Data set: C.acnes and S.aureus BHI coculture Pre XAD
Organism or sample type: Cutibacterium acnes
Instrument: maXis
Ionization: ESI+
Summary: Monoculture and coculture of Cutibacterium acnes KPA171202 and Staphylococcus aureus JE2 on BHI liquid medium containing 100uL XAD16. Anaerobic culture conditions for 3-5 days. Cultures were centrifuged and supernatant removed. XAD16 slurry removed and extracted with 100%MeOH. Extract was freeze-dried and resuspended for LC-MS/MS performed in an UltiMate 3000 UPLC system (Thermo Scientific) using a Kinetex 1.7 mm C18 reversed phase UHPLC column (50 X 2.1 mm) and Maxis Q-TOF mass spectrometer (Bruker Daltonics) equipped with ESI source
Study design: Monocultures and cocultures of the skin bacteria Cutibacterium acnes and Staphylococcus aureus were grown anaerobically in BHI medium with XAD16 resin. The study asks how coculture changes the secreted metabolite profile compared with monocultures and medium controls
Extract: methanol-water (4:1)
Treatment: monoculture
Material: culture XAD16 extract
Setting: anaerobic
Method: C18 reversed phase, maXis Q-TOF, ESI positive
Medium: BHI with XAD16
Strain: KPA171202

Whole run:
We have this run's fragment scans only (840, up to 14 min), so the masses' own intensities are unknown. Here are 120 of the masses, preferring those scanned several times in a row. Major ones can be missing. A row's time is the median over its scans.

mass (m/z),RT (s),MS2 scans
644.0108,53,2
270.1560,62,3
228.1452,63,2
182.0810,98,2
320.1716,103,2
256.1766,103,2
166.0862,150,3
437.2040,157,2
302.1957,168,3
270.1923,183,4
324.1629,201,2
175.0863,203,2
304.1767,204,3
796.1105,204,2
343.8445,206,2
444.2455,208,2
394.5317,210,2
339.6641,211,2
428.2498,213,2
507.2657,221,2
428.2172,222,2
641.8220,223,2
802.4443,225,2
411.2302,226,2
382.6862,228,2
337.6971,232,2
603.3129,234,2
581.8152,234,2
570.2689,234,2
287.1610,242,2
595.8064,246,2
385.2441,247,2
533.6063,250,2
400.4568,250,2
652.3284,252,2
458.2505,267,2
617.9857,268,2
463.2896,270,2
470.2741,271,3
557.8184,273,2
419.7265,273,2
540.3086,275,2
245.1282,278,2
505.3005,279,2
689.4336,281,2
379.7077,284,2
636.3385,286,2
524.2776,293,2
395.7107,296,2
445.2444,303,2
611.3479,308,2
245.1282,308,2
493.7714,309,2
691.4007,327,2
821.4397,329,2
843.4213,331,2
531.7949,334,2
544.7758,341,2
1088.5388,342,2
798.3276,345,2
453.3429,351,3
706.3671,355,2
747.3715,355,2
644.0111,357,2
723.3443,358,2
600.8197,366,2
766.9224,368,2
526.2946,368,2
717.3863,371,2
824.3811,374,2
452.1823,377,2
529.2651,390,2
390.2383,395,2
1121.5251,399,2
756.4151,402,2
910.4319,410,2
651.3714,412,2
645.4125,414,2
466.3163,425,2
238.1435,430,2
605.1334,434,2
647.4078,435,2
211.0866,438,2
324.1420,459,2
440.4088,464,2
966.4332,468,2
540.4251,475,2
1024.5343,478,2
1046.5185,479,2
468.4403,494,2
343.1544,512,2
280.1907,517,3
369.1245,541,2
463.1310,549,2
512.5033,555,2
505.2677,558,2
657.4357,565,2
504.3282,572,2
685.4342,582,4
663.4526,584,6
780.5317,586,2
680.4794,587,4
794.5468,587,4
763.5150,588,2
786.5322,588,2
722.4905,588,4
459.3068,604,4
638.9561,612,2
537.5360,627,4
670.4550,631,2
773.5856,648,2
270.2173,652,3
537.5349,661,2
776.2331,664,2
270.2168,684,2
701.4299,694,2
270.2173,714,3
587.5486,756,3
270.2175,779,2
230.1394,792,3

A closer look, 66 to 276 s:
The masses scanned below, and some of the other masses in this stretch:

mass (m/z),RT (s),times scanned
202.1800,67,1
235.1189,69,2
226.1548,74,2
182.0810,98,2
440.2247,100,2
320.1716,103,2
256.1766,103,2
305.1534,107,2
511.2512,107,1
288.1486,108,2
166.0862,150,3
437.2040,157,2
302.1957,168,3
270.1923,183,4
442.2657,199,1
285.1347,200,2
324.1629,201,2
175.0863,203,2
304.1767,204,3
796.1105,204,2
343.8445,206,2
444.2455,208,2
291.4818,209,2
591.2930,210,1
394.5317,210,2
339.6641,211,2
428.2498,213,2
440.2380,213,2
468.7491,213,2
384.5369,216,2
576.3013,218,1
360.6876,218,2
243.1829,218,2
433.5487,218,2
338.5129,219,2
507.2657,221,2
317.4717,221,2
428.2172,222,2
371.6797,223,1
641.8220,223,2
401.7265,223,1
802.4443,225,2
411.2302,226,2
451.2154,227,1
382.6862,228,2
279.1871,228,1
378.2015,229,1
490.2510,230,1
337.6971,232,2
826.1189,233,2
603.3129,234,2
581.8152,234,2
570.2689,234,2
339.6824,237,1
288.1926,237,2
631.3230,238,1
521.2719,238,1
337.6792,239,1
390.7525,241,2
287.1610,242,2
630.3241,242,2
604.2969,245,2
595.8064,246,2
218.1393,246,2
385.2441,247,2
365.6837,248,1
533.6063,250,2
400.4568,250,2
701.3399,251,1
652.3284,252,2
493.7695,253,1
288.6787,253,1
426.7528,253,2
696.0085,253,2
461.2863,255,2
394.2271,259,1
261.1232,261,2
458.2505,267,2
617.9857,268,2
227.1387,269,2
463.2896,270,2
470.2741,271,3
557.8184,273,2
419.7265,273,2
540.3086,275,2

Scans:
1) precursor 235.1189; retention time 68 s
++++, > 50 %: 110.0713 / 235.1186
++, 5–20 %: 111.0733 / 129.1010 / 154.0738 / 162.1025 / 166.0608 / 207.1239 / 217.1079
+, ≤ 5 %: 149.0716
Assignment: Composition C11H15N4O2+; not identified further. Estimated probability 1.00. Likely class: Carboxylic acids and derivatives.
Peak formulas, by exact mass:
- 235.1186 C11H15N4O2+ (precursor)
- 217.1079 C11H13N4O+ (H2O lost)
- 207.1239 C10H15N4O+ (CO lost)
- 166.0608 C7H8N3O2+ (C4H7N lost)
- 162.1025 C9H12N3+ (C2H3NO2 lost)
- 149.0716 C8H9N2O+ (C3H6N2O lost)
- 110.0713 C5H8N3+

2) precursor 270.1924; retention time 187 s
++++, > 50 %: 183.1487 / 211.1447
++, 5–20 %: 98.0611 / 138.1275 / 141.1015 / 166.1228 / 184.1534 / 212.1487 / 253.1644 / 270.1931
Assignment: C12H24N5O2+; most likely C12H23N5O2 as [M+H]+. No structure assigned. Estimated probability 0.96. Likely class: Carboxylic acids and derivatives.
Peak formulas, by exact mass:
- 270.1931 C12H24N5O2+ (precursor)
- 253.1644 C12H21N4O2+ (NH3 lost)
- 211.1447 C11H19N2O2+ (CH5N3 lost)
- 183.1487 C10H19N2O+ (C2H5N3O lost)
- 166.1228 C10H16NO+
- 141.1015 C7H13N2O+
- 138.1275 C9H16N+
Possible structures for C12H23N5O2 [M+H]+ (probability):
- cyclo(L-Leu-Arg), CC(C)CC1NC(=O)C(CCCNC(=N)N)NC1=O 0.44
- CCC(C)C1NC(=O)C(CCCNC(=N)N)NC1=O (in silico) 0.07
- something else 0.49

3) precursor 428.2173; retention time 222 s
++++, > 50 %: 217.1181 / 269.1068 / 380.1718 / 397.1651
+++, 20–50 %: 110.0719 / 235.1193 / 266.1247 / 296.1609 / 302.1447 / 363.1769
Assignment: No formula scored well. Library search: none.

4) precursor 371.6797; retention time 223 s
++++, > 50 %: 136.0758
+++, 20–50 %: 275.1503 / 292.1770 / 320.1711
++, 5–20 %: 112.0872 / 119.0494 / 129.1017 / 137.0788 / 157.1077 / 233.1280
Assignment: By mass alone: 157.1077 C6H13N4O+, 136.0758 C8H10NO+. Commonly read as 136.0758 (tyrosine immonium), though other structures fit. No formula scored well. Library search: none.

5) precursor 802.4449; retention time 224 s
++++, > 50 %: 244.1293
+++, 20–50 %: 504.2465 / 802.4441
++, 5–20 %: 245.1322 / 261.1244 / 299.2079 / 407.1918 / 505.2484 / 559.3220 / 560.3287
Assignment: [M+H]+ of C38H59N9O10; a weak lead is CC(NC(=O)C(N)CCCCN)C(=O)NC(C(=O)N1CCCC1C(=O)NC(Cc1ccc(O)cc1)C(=O)N1CCCC1C(=O)NC(CCC(N)=O)C(=O)O)C(C)C or something close to it. Estimated probability 0.52. Likely class: Carboxylic acids and derivatives.
Peak formulas, by exact mass:
- 802.4441 C38H60N9O10+ (precursor)
- 299.2079 C14H27N4O3+

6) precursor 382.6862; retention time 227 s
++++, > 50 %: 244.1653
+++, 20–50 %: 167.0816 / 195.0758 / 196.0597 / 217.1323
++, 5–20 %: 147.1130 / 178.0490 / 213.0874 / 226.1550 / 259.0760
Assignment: No formula scored well. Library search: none.

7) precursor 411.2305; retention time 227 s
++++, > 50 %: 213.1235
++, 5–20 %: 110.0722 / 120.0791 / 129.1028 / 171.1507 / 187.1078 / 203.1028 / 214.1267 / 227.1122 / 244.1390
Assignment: By mass alone: 129.1028 C6H13N2O+. No formula scored well. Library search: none.

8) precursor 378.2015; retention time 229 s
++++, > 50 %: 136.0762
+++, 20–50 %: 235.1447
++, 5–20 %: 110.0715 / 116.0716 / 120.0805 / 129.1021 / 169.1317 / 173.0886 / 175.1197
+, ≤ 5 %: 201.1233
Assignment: C19H28N3O5+; most likely C19H27N3O5 as [M+H]+. No structure assigned. Estimated probability 0.94. Likely class: Carboxylic acids and derivatives.
Peak formulas, by exact mass:
- 235.1447 C13H19N2O2+
- 201.1233 C9H17N2O3+
- 136.0762 C8H10NO+
- 129.1021 C6H13N2O+
- 120.0805 C8H10N+
- 110.0715 C5H8N3+
Possible structures for C19H27N3O5 [M+H]+ (probability):
- Tyr-Val-Pro, CC(C)C(NC(=O)C(N)Cc1ccc(O)cc1)C(=O)N1CCCC1C(=O)O 0.39
- Val-Tyr-Pro, CC(C)C(N)C(=O)NC(Cc1ccc(O)cc1)C(=O)N1CCCC1C(=O)O 0.18
- something else 0.43

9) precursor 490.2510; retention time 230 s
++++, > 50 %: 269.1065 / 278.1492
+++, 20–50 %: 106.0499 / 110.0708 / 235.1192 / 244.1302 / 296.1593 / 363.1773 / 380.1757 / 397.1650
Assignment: By mass alone: 110.0708 C5H8N3+, 106.0499 C3H8NO3+. Commonly read as 110.0708 (histidine immonium), though other structures fit. No formula scored well. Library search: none.

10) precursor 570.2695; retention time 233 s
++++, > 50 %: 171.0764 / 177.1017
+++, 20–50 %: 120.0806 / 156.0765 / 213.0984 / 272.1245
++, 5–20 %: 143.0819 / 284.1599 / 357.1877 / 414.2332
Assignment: By mass alone: 120.0806 C8H10N+. Commonly read as 120.0806 (phenylalanine immonium), though other structures fit. No formula scored well. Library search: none.

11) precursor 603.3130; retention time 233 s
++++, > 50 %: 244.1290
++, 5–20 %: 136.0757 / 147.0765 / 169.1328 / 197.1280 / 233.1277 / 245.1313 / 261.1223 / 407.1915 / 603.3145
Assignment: Likely CC(C)C(N)C(=O)N1CCCC1C(=O)NC(Cc1ccc(O)cc1)C(=O)N1CCCC1C(=O)NC(CCC(N)=O)C(=O)O or a close isomer (C29H42N6O8, [M+H]+). Estimated probability 0.78. Likely class: Polypeptides.
Peak formulas, by exact mass:
- 603.3145 C29H43N6O8+ (precursor)
- 407.1915 C19H27N4O6+
- 261.1223 C14H17N2O3+
- 244.1290 C10H18N3O4+
- 233.1277 C13H17N2O2+
- 197.1280 C10H17N2O2+
- 169.1328 C9H17N2O+
- 147.0765 C5H11N2O3+
- 136.0757 C8H10NO+

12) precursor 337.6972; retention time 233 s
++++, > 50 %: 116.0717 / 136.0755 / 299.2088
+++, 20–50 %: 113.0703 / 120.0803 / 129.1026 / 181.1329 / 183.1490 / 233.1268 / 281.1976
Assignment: By mass alone: 136.0755 C8H10NO+, 129.1026 C6H13N2O+, 120.0803 C8H10N+, 113.0703 C5H9N2O+. Commonly read as 136.0755 (tyrosine immonium), 120.0803 (phenylalanine immonium), though other structures fit. No formula scored well. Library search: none.

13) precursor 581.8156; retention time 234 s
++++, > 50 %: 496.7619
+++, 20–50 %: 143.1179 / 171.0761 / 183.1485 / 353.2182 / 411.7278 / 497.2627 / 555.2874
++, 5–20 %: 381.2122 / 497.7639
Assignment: By mass alone: 171.0761 C7H11N2O3+, 143.1179 C7H15N2O+. No formula scored well. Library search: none.

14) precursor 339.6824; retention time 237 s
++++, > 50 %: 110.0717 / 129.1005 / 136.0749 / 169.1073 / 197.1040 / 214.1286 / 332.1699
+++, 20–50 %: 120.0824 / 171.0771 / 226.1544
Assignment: No formula scored well. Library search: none.

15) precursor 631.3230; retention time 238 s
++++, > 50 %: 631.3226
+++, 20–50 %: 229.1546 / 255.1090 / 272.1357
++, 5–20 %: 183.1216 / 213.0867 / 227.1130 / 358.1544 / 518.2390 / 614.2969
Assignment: C26H47N8O8S+; most likely C26H46N8O8S as [M+H]+. No structure assigned. Estimated probability 0.99. Likely class: Polypeptides.
Peak formulas, by exact mass:
- 631.3226 C26H47N8O8S+ (precursor)
- 614.2969 C26H44N7O8S+ (NH3 lost)
- 518.2390 C20H36N7O7S+
- 358.1544 C14H24N5O4S+
- 272.1357 C10H18N5O4+
- 229.1546 C11H21N2O3+
Possible structures for C26H46N8O8S [M+H]+ (probability):
- CCC(C)C(NC(=O)C1CCCN1C(=O)C(CCSC)NC(=O)C(CC(=O)O)NC(=O)C(N)CCCNC(=N)N)C(=O)O (in silico) 0.11
- something else 0.89

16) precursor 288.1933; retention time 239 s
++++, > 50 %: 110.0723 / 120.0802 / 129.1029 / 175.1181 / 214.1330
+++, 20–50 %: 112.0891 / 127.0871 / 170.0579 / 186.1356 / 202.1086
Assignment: By mass alone: 127.0871 C6H11N2O+, 120.0802 C8H10N+. Commonly read as 120.0802 (phenylalanine immonium), though other structures fit. No formula scored well. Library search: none.

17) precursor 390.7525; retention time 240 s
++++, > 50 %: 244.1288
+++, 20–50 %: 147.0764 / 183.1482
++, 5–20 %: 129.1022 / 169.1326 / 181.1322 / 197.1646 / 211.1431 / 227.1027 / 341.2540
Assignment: By mass alone: 147.0764 C5H11N2O3+, 129.1022 C6H13N2O+. No formula scored well. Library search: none.

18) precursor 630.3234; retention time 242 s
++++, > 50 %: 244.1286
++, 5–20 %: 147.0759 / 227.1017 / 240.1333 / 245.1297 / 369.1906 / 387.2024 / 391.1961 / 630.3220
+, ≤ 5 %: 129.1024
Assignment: C30H44N7O8+; most likely C30H43N7O8 as [M+H]+. No structure assigned. Estimated probability 0.99. Likely class: Polypeptides.
Peak formulas, by exact mass:
- 630.3220 C30H44N7O8+ (precursor)
- 391.1961 C19H27N4O5+
- 244.1286 C10H18N3O4+
- 240.1333 C11H18N3O3+
- 227.1017 C10H15N2O4+
- 147.0759 C5H11N2O3+
- 129.1024 C6H13N2O+
Possible structures for C30H43N7O8 [M+H]+ (probability):
- NCCCCC(NC(=O)C1CCC(=O)N1)C(=O)NC(Cc1ccccc1)C(=O)N1CCCC1C(=O)NC(CCC(N)=O)C(=O)O (in silico) 0.23
- something else 0.77

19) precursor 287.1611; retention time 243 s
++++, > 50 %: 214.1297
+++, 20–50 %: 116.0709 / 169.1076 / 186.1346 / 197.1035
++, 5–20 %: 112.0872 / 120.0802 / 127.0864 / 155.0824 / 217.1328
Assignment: By mass alone: 169.1076 C7H13N4O+, 127.0864 C6H11N2O+, 120.0802 C8H10N+, 116.0709 C5H10NO2+. No formula scored well. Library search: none.

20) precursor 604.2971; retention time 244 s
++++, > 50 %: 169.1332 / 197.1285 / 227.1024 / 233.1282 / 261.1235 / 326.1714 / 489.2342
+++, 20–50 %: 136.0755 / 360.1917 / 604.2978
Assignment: Likely beta-casochemotide-1, CC(C)C(NC(=O)C1CCCN1C(=O)C(N)Cc1ccc(O)cc1)C(=O)NC(CCC(=O)O)C(=O)N1CCCC1C(=O)O or a close isomer (C29H41N5O9, [M+H]+). Estimated probability 0.74.
Peak formulas, by exact mass:
- 604.2978 C29H42N5O9+ (precursor)
- 489.2342 C24H33N4O7+
- 360.1917 C19H26N3O4+
- 326.1714 C15H24N3O5+
- 261.1235 C14H17N2O3+
- 233.1282 C13H17N2O2+
- 227.1024 C10H15N2O4+
- 197.1285 C10H17N2O2+
- 169.1332 C9H17N2O+
- 136.0755 C8H10NO+

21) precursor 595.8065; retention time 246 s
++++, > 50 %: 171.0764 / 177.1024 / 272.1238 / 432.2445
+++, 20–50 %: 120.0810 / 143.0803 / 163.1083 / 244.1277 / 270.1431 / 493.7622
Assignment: By mass alone: 120.0810 C8H10N+. Commonly read as 120.0810 (phenylalanine immonium), though other structures fit. No formula scored well. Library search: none.

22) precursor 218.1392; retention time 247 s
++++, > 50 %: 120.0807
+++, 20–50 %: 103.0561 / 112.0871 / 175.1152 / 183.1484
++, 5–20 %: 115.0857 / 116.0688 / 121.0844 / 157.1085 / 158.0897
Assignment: No formula scored well. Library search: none.

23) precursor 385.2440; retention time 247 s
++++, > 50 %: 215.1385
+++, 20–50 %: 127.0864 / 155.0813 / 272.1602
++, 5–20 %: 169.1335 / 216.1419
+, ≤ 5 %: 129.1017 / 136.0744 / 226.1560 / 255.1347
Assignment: C18H33N4O5+; most likely C18H32N4O5 as [M+H]+. No structure assigned. Estimated probability 0.97. Likely class: Polypeptides.
Peak formulas, by exact mass:
- 272.1602 C12H22N3O4+
- 255.1347 C12H19N2O4+
- 215.1385 C10H19N2O3+
- 169.1335 C9H17N2O+
- 155.0813 C7H11N2O2+
- 127.0864 C6H11N2O+
Possible structures for C18H32N4O5 [M+H]+ (probability):
- CCC(C)C(N)C(=O)NCC(=O)N1CCCC1C(=O)NC(C(=O)O)C(C)C (in silico) 0.11
- CC(C)CC(N)C(=O)NCC(=O)N1CCCC1C(=O)NC(C(=O)O)C(C)C (in silico) 0.11
- something else 0.78

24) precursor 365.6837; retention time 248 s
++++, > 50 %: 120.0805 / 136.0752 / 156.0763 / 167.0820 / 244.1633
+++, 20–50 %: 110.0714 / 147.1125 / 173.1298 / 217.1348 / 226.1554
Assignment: By mass alone: 156.0763 C6H10N3O2+, 147.1125 C6H15N2O2+, 120.0805 C8H10N+. Commonly read as 120.0805 (phenylalanine immonium), though other structures fit. No formula scored well. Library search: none.

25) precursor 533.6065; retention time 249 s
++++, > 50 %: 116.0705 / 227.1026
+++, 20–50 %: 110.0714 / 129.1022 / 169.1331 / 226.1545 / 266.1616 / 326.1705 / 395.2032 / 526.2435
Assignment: By mass alone: 129.1022 C6H13N2O+, 116.0705 C5H10NO2+. No formula scored well. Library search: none.

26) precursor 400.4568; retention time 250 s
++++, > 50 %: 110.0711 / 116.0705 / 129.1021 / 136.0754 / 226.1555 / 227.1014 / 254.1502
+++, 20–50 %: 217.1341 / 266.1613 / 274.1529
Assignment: By mass alone: 136.0754 C8H10NO+, 129.1021 C6H13N2O+, 116.0705 C5H10NO2+, 110.0711 C5H8N3+. Commonly read as 136.0754 (tyrosine immonium), 110.0711 (histidine immonium), though other structures fit. No formula scored well. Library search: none.

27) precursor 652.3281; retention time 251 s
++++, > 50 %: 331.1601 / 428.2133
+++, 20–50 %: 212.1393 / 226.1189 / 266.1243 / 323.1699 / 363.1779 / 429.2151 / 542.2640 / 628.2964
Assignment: No formula scored well. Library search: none.

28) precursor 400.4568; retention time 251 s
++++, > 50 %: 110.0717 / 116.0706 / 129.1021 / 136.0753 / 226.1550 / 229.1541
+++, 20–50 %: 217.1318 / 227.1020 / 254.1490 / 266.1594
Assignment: By mass alone: 129.1021 C6H13N2O+, 116.0706 C5H10NO2+. No formula scored well. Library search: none.

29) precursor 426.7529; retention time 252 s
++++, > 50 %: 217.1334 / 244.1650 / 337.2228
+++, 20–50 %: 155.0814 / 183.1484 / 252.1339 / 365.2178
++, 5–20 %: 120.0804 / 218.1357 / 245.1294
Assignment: By mass alone: 155.0814 C7H11N2O2+, 120.0804 C8H10N+. No formula scored well. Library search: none.

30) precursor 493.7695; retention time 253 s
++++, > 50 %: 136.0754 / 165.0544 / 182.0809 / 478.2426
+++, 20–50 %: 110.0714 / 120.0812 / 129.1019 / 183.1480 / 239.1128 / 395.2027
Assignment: By mass alone: 129.1019 C6H13N2O+, 120.0812 C8H10N+. Commonly read as 120.0812 (phenylalanine immonium), though other structures fit. No formula scored well. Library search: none.

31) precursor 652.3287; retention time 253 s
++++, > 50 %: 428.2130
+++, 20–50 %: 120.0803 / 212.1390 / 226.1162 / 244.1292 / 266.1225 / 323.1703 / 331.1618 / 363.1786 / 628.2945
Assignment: By mass alone: 120.0803 C8H10N+. Commonly read as 120.0803 (phenylalanine immonium), though other structures fit. No formula scored well. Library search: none.

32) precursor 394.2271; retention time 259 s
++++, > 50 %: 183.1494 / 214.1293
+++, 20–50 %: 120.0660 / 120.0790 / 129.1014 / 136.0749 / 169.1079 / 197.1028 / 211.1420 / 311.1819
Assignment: By mass alone: 169.1079 C7H13N4O+, 120.0660 C4H10NO3+. No formula scored well. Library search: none.

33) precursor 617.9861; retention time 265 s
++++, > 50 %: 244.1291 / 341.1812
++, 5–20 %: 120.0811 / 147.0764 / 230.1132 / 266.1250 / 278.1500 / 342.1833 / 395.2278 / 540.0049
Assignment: By mass alone: 147.0764 C5H11N2O3+, 120.0811 C8H10N+. No formula scored well. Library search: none.

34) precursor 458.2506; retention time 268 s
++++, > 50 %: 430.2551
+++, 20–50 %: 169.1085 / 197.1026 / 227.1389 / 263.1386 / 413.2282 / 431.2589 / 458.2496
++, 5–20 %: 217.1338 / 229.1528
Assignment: C22H32N7O4+; most likely C22H31N7O4 as [M+H]+. No structure assigned. Estimated probability 0.71.
Peak formulas, by exact mass:
- 458.2496 C22H32N7O4+ (precursor)
- 430.2551 C21H32N7O3+ (CO lost)
- 413.2282 C21H29N6O3+ (CH3NO lost)
- 263.1386 C14H19N2O3+
- 227.1389 C11H19N2O3+
- 217.1338 C13H17N2O+
- 197.1026 C8H13N4O2+
- 169.1085 C7H13N4O+

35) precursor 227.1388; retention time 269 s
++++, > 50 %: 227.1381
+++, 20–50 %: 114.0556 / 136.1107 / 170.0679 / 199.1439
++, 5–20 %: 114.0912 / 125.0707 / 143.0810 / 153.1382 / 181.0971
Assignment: [M+H]+ of C11H18N2O3; a weak lead is cyclo(L-Leu-L-4-Hyp), CC(C)CC1NC(=O)C2CC(O)CN2C1=O or something close to it. Estimated probability 0.57. Likely class: Carboxylic acids and derivatives.
Peak formulas, by exact mass:
- 227.1381 C11H19N2O3+ (precursor)
- 199.1439 C10H19N2O2+ (CO lost)
- 181.0971 C9H13N2O2+ (C2H6O lost)
- 170.0679 C7H10N2O3+•
- 153.1382 C9H17N2+ (C2H2O3 lost)
- 143.0810 C6H11N2O2+ (C5H8O lost)
- 125.0707 C6H9N2O+
- 114.0912 C6H12NO+
- 114.0556 C5H8NO2+
Possible structures for C11H18N2O3 [M+H]+ (probability):
- cyclo(L-Leu-L-4-Hyp), CC(C)CC1NC(=O)C2CC(O)CN2C1=O 0.14
- CCC(C)C1NC(=O)C2CC(O)CN2C1=O 0.06
- something else 0.80

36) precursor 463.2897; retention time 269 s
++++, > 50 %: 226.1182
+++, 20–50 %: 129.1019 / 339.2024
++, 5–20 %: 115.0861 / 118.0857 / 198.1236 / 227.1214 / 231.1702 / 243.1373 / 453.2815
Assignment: By mass alone: 118.0857 C5H12NO2+, 115.0861 C5H11N2O+. No formula scored well. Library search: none.

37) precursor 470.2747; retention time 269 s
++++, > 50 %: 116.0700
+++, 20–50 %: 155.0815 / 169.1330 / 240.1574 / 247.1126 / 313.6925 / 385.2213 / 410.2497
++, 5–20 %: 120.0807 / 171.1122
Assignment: By mass alone: 155.0815 C7H11N2O2+, 120.0807 C8H10N+, 116.0700 C5H10NO2+. Commonly read as 120.0807 (phenylalanine immonium), though other structures fit. No formula scored well. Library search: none.

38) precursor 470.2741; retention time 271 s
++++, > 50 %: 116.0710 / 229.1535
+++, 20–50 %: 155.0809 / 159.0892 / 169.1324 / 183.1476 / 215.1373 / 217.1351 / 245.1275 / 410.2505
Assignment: By mass alone: 116.0710 C5H10NO2+. No formula scored well. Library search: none.

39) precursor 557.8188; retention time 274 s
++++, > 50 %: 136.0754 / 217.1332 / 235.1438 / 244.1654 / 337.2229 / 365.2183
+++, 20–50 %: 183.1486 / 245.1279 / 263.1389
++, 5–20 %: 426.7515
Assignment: By mass alone: 136.0754 C8H10NO+. Commonly read as 136.0754 (tyrosine immonium), though other structures fit. No formula scored well. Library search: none.

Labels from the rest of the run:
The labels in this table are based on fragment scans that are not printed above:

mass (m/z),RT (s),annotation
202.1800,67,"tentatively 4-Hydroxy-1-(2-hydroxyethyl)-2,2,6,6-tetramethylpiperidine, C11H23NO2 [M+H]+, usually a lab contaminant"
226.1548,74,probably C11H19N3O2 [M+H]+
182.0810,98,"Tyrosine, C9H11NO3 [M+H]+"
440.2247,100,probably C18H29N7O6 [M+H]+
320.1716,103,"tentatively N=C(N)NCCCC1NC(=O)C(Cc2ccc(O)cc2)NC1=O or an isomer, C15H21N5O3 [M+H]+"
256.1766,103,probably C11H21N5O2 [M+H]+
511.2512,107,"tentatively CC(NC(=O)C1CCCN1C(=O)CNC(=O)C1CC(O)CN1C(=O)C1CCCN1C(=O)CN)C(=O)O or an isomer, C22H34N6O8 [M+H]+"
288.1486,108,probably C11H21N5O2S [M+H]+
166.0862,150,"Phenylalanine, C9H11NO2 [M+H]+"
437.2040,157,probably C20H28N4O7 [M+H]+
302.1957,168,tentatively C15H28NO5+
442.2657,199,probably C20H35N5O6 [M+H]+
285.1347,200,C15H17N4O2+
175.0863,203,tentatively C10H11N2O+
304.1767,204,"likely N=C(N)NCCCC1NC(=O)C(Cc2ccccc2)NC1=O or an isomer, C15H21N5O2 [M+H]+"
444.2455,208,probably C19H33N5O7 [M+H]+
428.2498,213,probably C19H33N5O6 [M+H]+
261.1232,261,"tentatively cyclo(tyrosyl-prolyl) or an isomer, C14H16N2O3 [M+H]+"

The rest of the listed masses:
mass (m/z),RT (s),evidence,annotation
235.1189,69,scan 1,C11H15N4O2+
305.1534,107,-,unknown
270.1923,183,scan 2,probably C12H23N5O2 [M+H]+
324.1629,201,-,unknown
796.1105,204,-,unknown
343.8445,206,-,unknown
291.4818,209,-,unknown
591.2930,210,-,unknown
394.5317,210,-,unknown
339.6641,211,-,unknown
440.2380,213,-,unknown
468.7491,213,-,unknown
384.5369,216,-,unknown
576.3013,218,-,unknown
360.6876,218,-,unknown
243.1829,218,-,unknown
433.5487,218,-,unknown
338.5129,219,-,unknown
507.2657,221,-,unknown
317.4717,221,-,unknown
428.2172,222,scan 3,unknown
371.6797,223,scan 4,unknown
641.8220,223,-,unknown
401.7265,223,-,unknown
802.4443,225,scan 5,"tentatively CC(NC(=O)C(N)CCCCN)C(=O)NC(C(=O)N1CCCC1C(=O)NC(Cc1ccc(O)cc1)C(=O)N1CCCC1C(=O)NC(CCC(N)=O)C(=O)O)C(C)C or an isomer, C38H59N9O10 [M+H]+"
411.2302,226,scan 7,unknown
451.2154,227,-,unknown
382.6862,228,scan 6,unknown
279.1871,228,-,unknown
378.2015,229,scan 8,probably C19H27N3O5 [M+H]+
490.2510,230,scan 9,unknown
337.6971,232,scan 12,unknown
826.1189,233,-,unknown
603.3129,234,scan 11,"likely CC(C)C(N)C(=O)N1CCCC1C(=O)NC(Cc1ccc(O)cc1)C(=O)N1CCCC1C(=O)NC(CCC(N)=O)C(=O)O or an isomer, C29H42N6O8 [M+H]+"
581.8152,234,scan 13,unknown
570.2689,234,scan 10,unknown
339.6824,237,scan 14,unknown
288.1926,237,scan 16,unknown
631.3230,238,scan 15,probably C26H46N8O8S [M+H]+
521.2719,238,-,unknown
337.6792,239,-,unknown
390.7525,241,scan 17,unknown
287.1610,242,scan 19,unknown
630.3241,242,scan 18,probably C30H43N7O8 [M+H]+
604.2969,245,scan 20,"likely beta-casochemotide-1 or an isomer, C29H41N5O9 [M+H]+"
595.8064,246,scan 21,unknown
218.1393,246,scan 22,unknown
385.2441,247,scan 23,probably C18H32N4O5 [M+H]+
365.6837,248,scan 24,unknown
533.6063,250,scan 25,unknown
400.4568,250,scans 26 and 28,unknown
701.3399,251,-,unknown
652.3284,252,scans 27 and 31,unknown
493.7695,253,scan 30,unknown
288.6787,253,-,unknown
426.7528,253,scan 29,unknown
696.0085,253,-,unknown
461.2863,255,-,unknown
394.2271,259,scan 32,unknown
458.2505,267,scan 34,probably C22H31N7O4 [M+H]+
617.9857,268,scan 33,unknown
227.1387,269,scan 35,"tentatively cyclo(L-Leu-L-4-Hyp) or an isomer, C11H18N2O3 [M+H]+"
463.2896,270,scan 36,unknown
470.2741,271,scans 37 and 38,unknown
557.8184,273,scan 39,unknown
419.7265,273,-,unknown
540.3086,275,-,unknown